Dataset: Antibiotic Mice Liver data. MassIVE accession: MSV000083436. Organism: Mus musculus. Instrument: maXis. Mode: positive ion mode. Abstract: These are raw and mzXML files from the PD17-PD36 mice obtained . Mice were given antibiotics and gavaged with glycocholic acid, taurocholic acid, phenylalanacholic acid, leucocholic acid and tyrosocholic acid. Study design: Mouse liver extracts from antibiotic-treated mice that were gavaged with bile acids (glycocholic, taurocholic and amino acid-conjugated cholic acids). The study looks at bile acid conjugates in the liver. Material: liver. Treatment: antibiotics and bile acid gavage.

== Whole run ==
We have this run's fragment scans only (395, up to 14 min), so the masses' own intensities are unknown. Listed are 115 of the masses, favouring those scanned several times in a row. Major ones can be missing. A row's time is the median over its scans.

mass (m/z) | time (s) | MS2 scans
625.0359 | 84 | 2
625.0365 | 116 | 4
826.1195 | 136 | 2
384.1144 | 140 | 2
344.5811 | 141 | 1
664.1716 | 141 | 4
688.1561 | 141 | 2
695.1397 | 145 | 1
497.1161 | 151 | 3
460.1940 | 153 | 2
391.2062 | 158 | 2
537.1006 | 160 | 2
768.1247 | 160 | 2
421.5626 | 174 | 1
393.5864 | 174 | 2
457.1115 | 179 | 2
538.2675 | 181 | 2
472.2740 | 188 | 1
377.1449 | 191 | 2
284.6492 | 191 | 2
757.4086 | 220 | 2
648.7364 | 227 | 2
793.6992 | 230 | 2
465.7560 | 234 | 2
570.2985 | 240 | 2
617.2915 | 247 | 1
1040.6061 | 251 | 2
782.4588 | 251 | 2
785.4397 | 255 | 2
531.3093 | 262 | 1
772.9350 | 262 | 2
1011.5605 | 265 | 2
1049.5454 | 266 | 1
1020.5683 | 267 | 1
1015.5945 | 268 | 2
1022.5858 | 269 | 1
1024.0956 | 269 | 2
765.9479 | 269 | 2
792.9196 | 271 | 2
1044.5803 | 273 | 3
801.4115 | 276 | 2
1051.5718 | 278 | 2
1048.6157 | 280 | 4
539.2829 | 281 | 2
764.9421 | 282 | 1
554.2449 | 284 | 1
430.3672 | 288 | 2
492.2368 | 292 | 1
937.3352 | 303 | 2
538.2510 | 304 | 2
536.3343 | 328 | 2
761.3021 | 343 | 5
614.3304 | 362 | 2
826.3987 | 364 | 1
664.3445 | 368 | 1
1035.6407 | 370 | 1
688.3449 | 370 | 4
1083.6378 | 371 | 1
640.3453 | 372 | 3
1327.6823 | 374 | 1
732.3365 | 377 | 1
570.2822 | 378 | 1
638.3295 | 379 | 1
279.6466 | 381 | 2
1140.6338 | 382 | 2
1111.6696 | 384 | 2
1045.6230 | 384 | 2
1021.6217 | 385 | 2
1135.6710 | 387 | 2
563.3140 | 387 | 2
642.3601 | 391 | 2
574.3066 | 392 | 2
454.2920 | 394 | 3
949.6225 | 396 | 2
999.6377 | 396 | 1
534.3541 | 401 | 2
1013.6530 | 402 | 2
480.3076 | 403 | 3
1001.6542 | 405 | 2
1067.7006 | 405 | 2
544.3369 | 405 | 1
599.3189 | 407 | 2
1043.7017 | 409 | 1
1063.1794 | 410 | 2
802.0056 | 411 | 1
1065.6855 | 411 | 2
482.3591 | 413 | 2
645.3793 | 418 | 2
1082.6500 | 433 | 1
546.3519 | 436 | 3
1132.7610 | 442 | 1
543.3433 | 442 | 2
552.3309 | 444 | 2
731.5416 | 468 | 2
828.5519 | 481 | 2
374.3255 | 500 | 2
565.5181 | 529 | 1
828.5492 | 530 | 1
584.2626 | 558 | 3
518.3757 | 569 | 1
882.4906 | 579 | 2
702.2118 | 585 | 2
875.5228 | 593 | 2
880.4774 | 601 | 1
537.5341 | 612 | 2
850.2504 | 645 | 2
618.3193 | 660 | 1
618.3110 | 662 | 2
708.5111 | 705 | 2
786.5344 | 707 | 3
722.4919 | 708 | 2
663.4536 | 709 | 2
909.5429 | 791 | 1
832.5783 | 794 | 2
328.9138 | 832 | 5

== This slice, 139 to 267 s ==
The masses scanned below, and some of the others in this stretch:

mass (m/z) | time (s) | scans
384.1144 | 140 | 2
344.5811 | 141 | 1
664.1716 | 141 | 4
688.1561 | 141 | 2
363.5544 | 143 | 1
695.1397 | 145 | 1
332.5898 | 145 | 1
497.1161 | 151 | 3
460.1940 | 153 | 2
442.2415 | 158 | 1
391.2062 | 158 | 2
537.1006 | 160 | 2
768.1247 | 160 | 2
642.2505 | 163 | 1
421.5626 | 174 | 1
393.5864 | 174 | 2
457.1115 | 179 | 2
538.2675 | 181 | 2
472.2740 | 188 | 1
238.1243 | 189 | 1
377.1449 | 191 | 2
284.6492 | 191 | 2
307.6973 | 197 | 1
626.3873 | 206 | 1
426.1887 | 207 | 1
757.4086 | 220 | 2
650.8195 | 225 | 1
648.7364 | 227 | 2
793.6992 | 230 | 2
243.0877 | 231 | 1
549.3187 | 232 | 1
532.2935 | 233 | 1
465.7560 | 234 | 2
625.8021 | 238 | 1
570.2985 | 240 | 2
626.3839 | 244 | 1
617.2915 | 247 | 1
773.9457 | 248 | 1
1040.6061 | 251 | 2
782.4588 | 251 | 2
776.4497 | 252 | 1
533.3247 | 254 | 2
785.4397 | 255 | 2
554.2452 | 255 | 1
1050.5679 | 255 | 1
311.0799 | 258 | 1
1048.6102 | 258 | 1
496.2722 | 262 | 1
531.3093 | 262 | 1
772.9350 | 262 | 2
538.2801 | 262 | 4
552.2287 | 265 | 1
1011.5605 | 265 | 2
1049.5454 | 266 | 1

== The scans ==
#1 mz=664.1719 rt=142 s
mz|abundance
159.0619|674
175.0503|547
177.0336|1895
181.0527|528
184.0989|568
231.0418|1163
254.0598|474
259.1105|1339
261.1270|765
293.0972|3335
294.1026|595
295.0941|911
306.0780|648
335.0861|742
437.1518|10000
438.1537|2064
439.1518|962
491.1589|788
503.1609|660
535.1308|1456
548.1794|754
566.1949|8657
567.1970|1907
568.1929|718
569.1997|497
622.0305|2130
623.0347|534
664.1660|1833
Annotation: Precursor loses H3PO4 to 566.1949, C5H7NO3 to 535.1308.

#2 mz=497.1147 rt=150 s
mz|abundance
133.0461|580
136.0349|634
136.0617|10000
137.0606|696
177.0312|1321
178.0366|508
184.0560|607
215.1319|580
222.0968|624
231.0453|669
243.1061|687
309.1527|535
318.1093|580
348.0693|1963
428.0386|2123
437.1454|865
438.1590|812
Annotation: Tentative composition C18H22N6O9P+. A better scan would help confirm this. Estimated probability 0.73.
Peak assignments: 136.0617 C5H6N5+; 184.0560 C3H10N3O6+; 222.0968 C8H16NO6+
Chance of each structure for C18H21N6O9P [M+H]+: 2-Amino-3-hydroxy-4-methylbenzoyl-AMP, Cc1ccc(C(=O)OP(=O)(O)OCC2OC(n3cnc4c(N)ncnc43)C(O)C2O)c(N)c1O: 0.28; Cc1ncc(COP(=O)(O)OC2C(CO)OC(n3cnc4c(N)ncnc43)C2O)c(C=O)c1O: 0.04; none of these: 0.68

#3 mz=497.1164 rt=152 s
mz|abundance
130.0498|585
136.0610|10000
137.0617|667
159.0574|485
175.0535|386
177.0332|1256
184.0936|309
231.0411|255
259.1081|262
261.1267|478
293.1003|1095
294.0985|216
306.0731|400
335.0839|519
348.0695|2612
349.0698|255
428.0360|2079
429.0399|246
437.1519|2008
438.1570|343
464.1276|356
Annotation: Tentative composition C18H22N6O9P+. A better scan would help confirm this. Estimated probability 0.74.
Peak assignments: 130.0498 C5H8NO3+
Chance of each structure for C18H21N6O9P [M+H]+: 2-Amino-3-hydroxy-4-methylbenzoyl-AMP, Cc1ccc(C(=O)OP(=O)(O)OCC2OC(n3cnc4c(N)ncnc43)C(O)C2O)c(N)c1O: 0.28; Cc1ncc(COP(=O)(O)OC2C(CO)OC(n3cnc4c(N)ncnc43)C2O)c(C=O)c1O: 0.04; none of these: 0.68

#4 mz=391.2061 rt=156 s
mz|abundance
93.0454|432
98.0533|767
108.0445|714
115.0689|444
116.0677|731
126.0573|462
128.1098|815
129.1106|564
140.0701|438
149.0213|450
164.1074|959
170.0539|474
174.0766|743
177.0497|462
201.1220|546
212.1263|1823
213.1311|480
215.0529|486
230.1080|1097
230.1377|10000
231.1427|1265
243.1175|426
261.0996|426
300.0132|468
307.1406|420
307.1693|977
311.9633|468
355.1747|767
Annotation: C17H31N2O8+; most likely C17H30N2O8 as [M+H]+. No structure assigned. A better scan would help confirm this. Estimated probability 0.76.
Peak assignments: 93.0454 C5H5N2+; 108.0445 C6H6NO+; 140.0701 C7H10NO2+; 164.1074 C10H14NO+; 177.0497 C5H9N2O5+; 201.1220 C9H17N2O3+; 230.1377 C11H20NO4+; 243.1175 C7H19N2O7+
Chance of each structure for C17H30N2O8 [M+H]+: CC(C)CC(NCC(=O)C(O)C(O)C(O)CO)C(=O)N1CCCC1C(=O)O (in silico): 0.13; none of these: 0.87

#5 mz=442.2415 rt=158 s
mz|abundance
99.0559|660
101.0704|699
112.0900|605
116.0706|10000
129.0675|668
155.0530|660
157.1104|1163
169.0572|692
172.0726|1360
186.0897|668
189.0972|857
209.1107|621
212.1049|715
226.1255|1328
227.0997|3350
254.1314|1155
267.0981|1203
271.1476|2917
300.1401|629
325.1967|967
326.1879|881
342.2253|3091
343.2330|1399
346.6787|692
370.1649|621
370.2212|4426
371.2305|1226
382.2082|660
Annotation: Fragments with one fitting formula: 116.0706 C5H10NO2+, 101.0704 C4H9N2O+.

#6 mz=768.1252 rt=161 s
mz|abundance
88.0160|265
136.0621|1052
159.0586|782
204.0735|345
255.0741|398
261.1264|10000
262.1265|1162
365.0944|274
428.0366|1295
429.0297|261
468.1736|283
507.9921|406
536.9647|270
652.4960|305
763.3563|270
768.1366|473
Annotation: [M+H]+ of C21H36N7O16P3S, probably Coenzyme a, CC(C)(COP(=O)(O)OP(=O)(O)OCC1OC(n2cnc3c(N)ncnc32)C(O)C1OP(=O)(O)O)C(O)C(=O)NCCC(=O)NCCS. Estimated probability 0.89.
Peak assignments: 159.0586 C6H11N2OS+
Chance of each structure for C21H36N7O16P3S [M+H]+: Coenzyme a, CC(C)(COP(=O)(O)OP(=O)(O)OCC1OC(n2cnc3c(N)ncnc32)C(O)C1OP(=O)(O)O)C(O)C(=O)NCCC(=O)NCCS: 0.89; none of these: 0.11

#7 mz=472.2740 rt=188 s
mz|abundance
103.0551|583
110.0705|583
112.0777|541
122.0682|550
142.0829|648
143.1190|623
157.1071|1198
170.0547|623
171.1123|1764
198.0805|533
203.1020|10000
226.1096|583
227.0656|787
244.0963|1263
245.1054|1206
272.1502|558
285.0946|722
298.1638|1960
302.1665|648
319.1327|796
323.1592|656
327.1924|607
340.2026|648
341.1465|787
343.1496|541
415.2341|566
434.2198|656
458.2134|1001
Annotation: Fragments with one fitting formula: 171.1123 C8H15N2O2+, 110.0705 C5H8N3+.

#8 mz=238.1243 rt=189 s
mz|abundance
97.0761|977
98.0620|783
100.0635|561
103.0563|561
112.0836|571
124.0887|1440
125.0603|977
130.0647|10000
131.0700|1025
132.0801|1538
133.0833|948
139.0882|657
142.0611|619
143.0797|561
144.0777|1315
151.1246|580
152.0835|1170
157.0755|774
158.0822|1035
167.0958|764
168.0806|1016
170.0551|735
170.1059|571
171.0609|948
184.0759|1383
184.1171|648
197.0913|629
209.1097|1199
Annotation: Fragments with one fitting formula: 132.0801 C9H10N+.

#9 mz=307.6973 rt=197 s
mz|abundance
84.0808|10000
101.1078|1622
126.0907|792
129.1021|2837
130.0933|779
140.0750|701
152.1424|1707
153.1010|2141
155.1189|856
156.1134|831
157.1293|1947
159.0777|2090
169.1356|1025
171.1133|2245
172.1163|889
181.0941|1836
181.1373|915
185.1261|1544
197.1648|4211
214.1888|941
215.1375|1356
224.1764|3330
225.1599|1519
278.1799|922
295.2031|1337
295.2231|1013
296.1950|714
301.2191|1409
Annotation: Fragments with one fitting formula: 84.0808 C5H10N+. Possible markers: 84.0808 (lysine or pipecolate immonium).

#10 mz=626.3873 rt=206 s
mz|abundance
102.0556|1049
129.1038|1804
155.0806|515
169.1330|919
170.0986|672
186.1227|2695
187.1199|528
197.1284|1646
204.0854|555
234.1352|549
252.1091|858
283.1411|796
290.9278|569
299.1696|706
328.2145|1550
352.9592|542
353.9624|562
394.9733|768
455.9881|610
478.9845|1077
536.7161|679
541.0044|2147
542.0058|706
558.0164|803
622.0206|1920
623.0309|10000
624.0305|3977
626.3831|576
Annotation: Tentative composition C29H52N7O8+. A better scan would help confirm this. Much of the strong signal is not assigned to this ion.

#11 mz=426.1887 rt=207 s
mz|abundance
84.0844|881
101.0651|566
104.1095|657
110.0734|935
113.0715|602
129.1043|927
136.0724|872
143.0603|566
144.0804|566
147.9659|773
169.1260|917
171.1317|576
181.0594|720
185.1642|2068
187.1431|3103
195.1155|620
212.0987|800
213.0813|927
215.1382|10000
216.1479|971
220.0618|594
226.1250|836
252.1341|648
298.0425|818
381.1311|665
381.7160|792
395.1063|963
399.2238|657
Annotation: Fragments with one fitting formula: 144.0804 C10H10N+, 143.0603 C9H7N2+.

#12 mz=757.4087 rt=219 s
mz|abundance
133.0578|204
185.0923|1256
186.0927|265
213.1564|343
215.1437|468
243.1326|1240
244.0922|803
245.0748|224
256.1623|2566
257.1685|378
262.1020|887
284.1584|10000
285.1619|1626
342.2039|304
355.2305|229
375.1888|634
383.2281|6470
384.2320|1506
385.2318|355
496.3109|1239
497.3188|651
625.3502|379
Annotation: Best formula C40H50F2N10O3 as [M+H]+; not identified further.
Peak assignments: 185.0923 C8H13N2O3+; 215.1437 C12H20FO2+; 244.0922 C15H12F2N+; 262.1020 C18H13FN+; 375.1888 C16H23N8O3+

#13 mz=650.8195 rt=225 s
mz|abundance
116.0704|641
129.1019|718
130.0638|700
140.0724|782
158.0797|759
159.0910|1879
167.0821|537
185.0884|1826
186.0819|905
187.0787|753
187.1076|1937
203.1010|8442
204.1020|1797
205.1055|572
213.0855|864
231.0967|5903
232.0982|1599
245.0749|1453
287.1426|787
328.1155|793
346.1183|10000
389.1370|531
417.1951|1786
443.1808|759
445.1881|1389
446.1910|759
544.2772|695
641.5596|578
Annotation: Fragments with one fitting formula: 159.0910 C10H11N2+, 129.1019 C6H13N2O+, 116.0704 C5H10NO2+. Possible markers: 159.0910 (tryptophan immonium).

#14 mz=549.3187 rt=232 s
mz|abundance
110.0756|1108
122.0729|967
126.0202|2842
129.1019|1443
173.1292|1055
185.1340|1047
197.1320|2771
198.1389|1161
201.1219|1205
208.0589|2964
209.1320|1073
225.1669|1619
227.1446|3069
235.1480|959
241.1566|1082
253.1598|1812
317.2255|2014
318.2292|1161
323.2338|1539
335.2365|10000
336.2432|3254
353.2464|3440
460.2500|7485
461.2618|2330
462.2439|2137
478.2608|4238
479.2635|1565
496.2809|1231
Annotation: Tentative composition C26H49N2O8S+. Estimated probability 0.52.
Peak assignments: 129.1019 C6H13N2O+; 197.1320 C15H17+; 198.1389 C15H18+•; 201.1219 C9H17N2O3+; 208.0589 C10H10NO4+; 225.1669 C14H25S+; 235.1480 C18H19+; 317.2255 C16H33N2O2S+; 460.2500 C26H38NO4S+; 462.2439 C26H38O5S+•; 478.2608 C26H40NO5S+
Chance of each structure for C26H45NO8S [M+NH4]+: CC(CCC(=O)NCCS(=O)(=O)O)C1CCC2C3C(O)CC4C(O)C(O)CCC4(C)C3CC(O)C12C: 0.23; CC(CCC(=O)NCCS(=O)(=O)O)C1CCC2(O)C3C(O)CC4CC(O)CC(O)C4(C)C3CCC12C: 0.08; none of these: 0.69

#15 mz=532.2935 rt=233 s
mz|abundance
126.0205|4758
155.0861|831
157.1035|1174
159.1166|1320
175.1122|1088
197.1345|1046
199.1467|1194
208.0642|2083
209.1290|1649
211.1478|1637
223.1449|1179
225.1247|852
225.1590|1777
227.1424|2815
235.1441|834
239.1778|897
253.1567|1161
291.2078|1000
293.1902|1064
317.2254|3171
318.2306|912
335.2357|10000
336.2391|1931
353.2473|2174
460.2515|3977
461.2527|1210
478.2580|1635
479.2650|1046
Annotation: C26H46NO8S+; most likely C26H45NO8S as [M+H]+. No structure assigned. Estimated probability 0.97.
Peak assignments: 155.0861 C12H11+; 157.1035 C9H17S+; 159.1166 C12H15+; 175.1122 C12H15O+; 197.1345 C12H21S+; 199.1467 C15H19+; 208.0642 C7H14NO4S+; 211.1478 C16H19+; 227.1424 C16H19O+; 239.1778 C18H23+; 317.2254 C24H29+; 335.2357 C24H31O+; 353.2473 C24H33O2+; 460.2515 C26H38NO4S+; 479.2650 C23H43O8S+ (loss of C3H3N)
Chance of each structure for C26H45NO8S [M+H]+: CC(CCC(=O)NCCS(=O)(=O)O)C1CCC2(O)C3C(O)CC4CC(O)CC(O)C4(C)C3CCC12C: 0.04; CC(CCC(=O)NCCS(=O)(=O)O)C1CCC2C3C(O)C(O)C4CC(O)CCC4(C)C3CC(O)C12C (in silico): 0.03; CC(CCC(=O)NCCS(=O)(=O)O)C1CCC2C3C(O)CC4CC(O)CC(O)C4(C)C3CC(O)C12C (in silico): 0.03; none of these: 0.90

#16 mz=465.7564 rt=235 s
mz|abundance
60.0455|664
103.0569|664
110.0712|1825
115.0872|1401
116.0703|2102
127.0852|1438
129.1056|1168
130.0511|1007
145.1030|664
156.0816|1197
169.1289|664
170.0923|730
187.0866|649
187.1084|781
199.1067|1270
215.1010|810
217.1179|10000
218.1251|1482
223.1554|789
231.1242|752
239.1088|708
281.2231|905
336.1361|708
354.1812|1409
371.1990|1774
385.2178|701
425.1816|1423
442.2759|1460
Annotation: Fragments with one fitting formula: 116.0703 C5H10NO2+, 110.0712 C5H8N3+. Possible markers: 110.0712 (histidine immonium).

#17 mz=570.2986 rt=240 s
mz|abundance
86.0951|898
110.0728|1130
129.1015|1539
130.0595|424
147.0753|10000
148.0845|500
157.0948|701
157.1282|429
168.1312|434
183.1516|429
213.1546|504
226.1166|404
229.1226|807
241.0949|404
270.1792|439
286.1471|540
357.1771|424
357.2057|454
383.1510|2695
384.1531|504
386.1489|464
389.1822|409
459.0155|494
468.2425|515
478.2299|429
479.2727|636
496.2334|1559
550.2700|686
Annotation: Tentative composition C31H44N3O5S+. Estimated probability 0.56.
Peak assignments: 129.1015 C6H13N2O+; 147.0753 C5H11N2O3+; 229.1226 C15H17O2+; 286.1471 C14H24NO3S+; 357.2057 C22H29O4+; 383.1510 C17H25N3O5S+•; 479.2727 C29H39N2O2S+ (loss of C2H5NO3)

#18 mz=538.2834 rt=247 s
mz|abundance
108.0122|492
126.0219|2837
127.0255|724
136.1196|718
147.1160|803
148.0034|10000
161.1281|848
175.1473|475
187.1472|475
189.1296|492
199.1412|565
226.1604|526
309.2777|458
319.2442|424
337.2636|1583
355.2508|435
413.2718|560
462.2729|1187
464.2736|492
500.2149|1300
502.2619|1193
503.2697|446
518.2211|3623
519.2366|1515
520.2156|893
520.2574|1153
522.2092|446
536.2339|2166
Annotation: Precursor loses 2 H2O to 502.2619. Fragments with one fitting formula: 161.1281 C7H17N2O2+, 147.1160 C11H15+.

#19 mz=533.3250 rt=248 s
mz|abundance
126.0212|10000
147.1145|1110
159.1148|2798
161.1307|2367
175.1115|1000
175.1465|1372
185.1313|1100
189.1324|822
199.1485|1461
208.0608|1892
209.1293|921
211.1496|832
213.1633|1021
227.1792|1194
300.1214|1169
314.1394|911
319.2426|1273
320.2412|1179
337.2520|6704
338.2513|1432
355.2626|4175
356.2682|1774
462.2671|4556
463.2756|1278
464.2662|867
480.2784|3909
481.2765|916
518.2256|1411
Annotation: C26H49N2O7S+; most likely C26H45NO7S as [M+NH4]+. No structure assigned. Estimated probability 0.95.
Peak assignments: 126.0212 C2H8NO3S+; 175.1115 C12H15O+; 185.1313 C14H17+; 199.1485 C15H19+; 208.0608 C10H10NO4+; 213.1633 C16H21+; 227.1792 C17H23+; 320.2412 C16H34NO5+; 338.2513 C20H36NOS+; 355.2626 C24H35O2+; 462.2671 C26H40NO4S+; 463.2756 C26H41NO4S+•; 464.2662 C22H42NO7S+ (loss of C4H7N); 480.2784 C26H42NO5S+ (loss of 2 H2O + NH3)
Chance of each structure for C26H45NO7S [M+NH4]+: taurohyocholic acid, CC(CCC(=O)NCCS(=O)(=O)O)C1CCC2C3C(O)C(O)C4CC(O)CCC4(C)C3CCC12C: 0.27; CC(CCC(=O)NCCS(=O)(=O)O)C1CCC2C3(O)CCC4CC(O)CCC4(C)C3CC(O)C12C: 0.05; CC(CCC(=O)NCCS(=O)(=O)O)C1CCC2(O)C3C(O)CC4CC(O)CCC4(C)C3CCC12C: 0.04; none of these: 0.64

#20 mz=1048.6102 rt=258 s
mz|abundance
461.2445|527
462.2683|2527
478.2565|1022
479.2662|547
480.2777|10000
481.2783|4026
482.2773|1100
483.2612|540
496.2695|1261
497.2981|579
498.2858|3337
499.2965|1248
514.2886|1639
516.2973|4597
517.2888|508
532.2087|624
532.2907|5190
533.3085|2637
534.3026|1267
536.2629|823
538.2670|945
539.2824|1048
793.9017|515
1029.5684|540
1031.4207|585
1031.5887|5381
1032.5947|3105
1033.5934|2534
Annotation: Tentatively Taurocholic acid, CC(CCC(=O)NCCS(=O)(=O)O)C1CCC2C3C(O)CC4CC(O)CCC4(C)C3CC(O)C12C or a related isomer (C26H45NO7S, [2M+NH4]+). This ion alone may not settle the call. Estimated probability 0.61.
Peak assignments: 516.2973 C26H46NO7S+; 1031.5887 C52H91N2O14S2+ (loss of NH3); 1032.5947 C52H92N2O14S2+•; 1033.5934 C51H91N3O14S2+•

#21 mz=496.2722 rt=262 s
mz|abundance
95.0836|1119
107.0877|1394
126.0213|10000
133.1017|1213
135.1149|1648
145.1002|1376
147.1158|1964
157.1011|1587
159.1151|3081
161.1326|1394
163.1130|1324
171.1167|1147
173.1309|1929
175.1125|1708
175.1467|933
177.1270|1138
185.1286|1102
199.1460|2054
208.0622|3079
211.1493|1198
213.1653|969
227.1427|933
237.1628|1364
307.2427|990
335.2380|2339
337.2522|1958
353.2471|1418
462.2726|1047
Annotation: Composition C26H42NO6S+; not identified further. Estimated probability 1.00.
Peak assignments: 126.0213 C2H8NO3S+; 133.1017 C10H13+; 145.1002 C11H13+; 147.1158 C11H15+; 157.1011 C12H13+; 161.1326 C12H17+; 171.1167 C13H15+; 175.1467 C13H19+; 177.1270 C12H17O+; 227.1427 C16H19O+; 237.1628 C18H21+; 335.2380 C21H35OS+; 337.2522 C24H33O+; 353.2471 C24H33O2+

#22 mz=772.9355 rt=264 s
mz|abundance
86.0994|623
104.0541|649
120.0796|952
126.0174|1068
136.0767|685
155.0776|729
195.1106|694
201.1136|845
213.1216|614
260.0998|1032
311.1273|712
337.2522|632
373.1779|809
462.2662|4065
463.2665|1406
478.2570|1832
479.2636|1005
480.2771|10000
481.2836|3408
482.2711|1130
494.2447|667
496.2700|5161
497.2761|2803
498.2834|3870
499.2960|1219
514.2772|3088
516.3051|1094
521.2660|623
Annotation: No annotation.

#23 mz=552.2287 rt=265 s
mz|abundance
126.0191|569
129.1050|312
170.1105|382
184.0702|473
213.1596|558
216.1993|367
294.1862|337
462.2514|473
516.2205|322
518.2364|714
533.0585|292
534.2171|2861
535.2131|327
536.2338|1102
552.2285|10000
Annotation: Formula only (level 4): C27H31FN7O3P, [M+H]+.

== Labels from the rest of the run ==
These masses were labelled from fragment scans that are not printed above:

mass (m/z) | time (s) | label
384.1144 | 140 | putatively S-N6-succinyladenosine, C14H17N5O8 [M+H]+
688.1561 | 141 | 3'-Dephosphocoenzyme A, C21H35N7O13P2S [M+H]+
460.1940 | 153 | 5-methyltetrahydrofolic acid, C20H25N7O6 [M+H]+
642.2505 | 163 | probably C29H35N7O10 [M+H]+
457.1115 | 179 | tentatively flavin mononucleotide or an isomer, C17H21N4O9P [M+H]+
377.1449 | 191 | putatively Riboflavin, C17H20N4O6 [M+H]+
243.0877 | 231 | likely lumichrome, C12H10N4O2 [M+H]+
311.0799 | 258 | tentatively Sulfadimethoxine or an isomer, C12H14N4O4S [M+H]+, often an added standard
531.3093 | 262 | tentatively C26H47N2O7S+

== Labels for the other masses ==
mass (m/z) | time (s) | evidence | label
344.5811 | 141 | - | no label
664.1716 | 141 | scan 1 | no label
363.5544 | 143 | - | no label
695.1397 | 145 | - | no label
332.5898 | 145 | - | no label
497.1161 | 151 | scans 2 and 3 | tentatively C18H22N6O9P+
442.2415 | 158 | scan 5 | no label
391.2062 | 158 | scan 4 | probably C17H30N2O8 [M+H]+
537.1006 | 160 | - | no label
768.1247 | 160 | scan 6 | likely Coenzyme a, C21H36N7O16P3S [M+H]+
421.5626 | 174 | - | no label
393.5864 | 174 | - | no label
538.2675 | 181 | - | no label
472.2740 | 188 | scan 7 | no label
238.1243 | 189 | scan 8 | no label
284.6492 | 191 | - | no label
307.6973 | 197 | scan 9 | no label
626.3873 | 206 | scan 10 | tentatively C29H52N7O8+ (the spectrum may be mixed)
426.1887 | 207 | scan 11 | no label
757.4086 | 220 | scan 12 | probably C40H50F2N10O3 [M+H]+
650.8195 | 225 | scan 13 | no label
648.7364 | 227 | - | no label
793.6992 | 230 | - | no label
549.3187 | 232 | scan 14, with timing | probably [M+NH4]+ of the molecule that gives 532.2935 (C26H45NO8S)
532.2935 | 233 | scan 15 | probably C26H45NO8S [M+H]+
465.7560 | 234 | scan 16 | no label
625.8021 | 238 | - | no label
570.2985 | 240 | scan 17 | tentatively C31H44N3O5S+
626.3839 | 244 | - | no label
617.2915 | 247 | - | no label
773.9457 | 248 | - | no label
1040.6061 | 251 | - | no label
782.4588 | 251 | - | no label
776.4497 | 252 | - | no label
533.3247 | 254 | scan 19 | probably C26H45NO7S [M+NH4]+
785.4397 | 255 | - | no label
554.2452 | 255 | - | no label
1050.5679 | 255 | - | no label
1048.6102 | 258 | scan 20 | tentatively Taurocholic acid or an isomer, C26H45NO7S [2M+NH4]+
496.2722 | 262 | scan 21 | C26H42NO6S+
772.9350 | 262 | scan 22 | no label
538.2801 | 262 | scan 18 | no label
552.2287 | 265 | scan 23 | probably C27H31FN7O3P [M+H]+
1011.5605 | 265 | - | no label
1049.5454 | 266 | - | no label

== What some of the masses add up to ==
- At 233 s, 2 masses probably come from one molecule, C26H45NO8S: 532.2935 [M+H]+ and 549.3187 [M+NH4]+.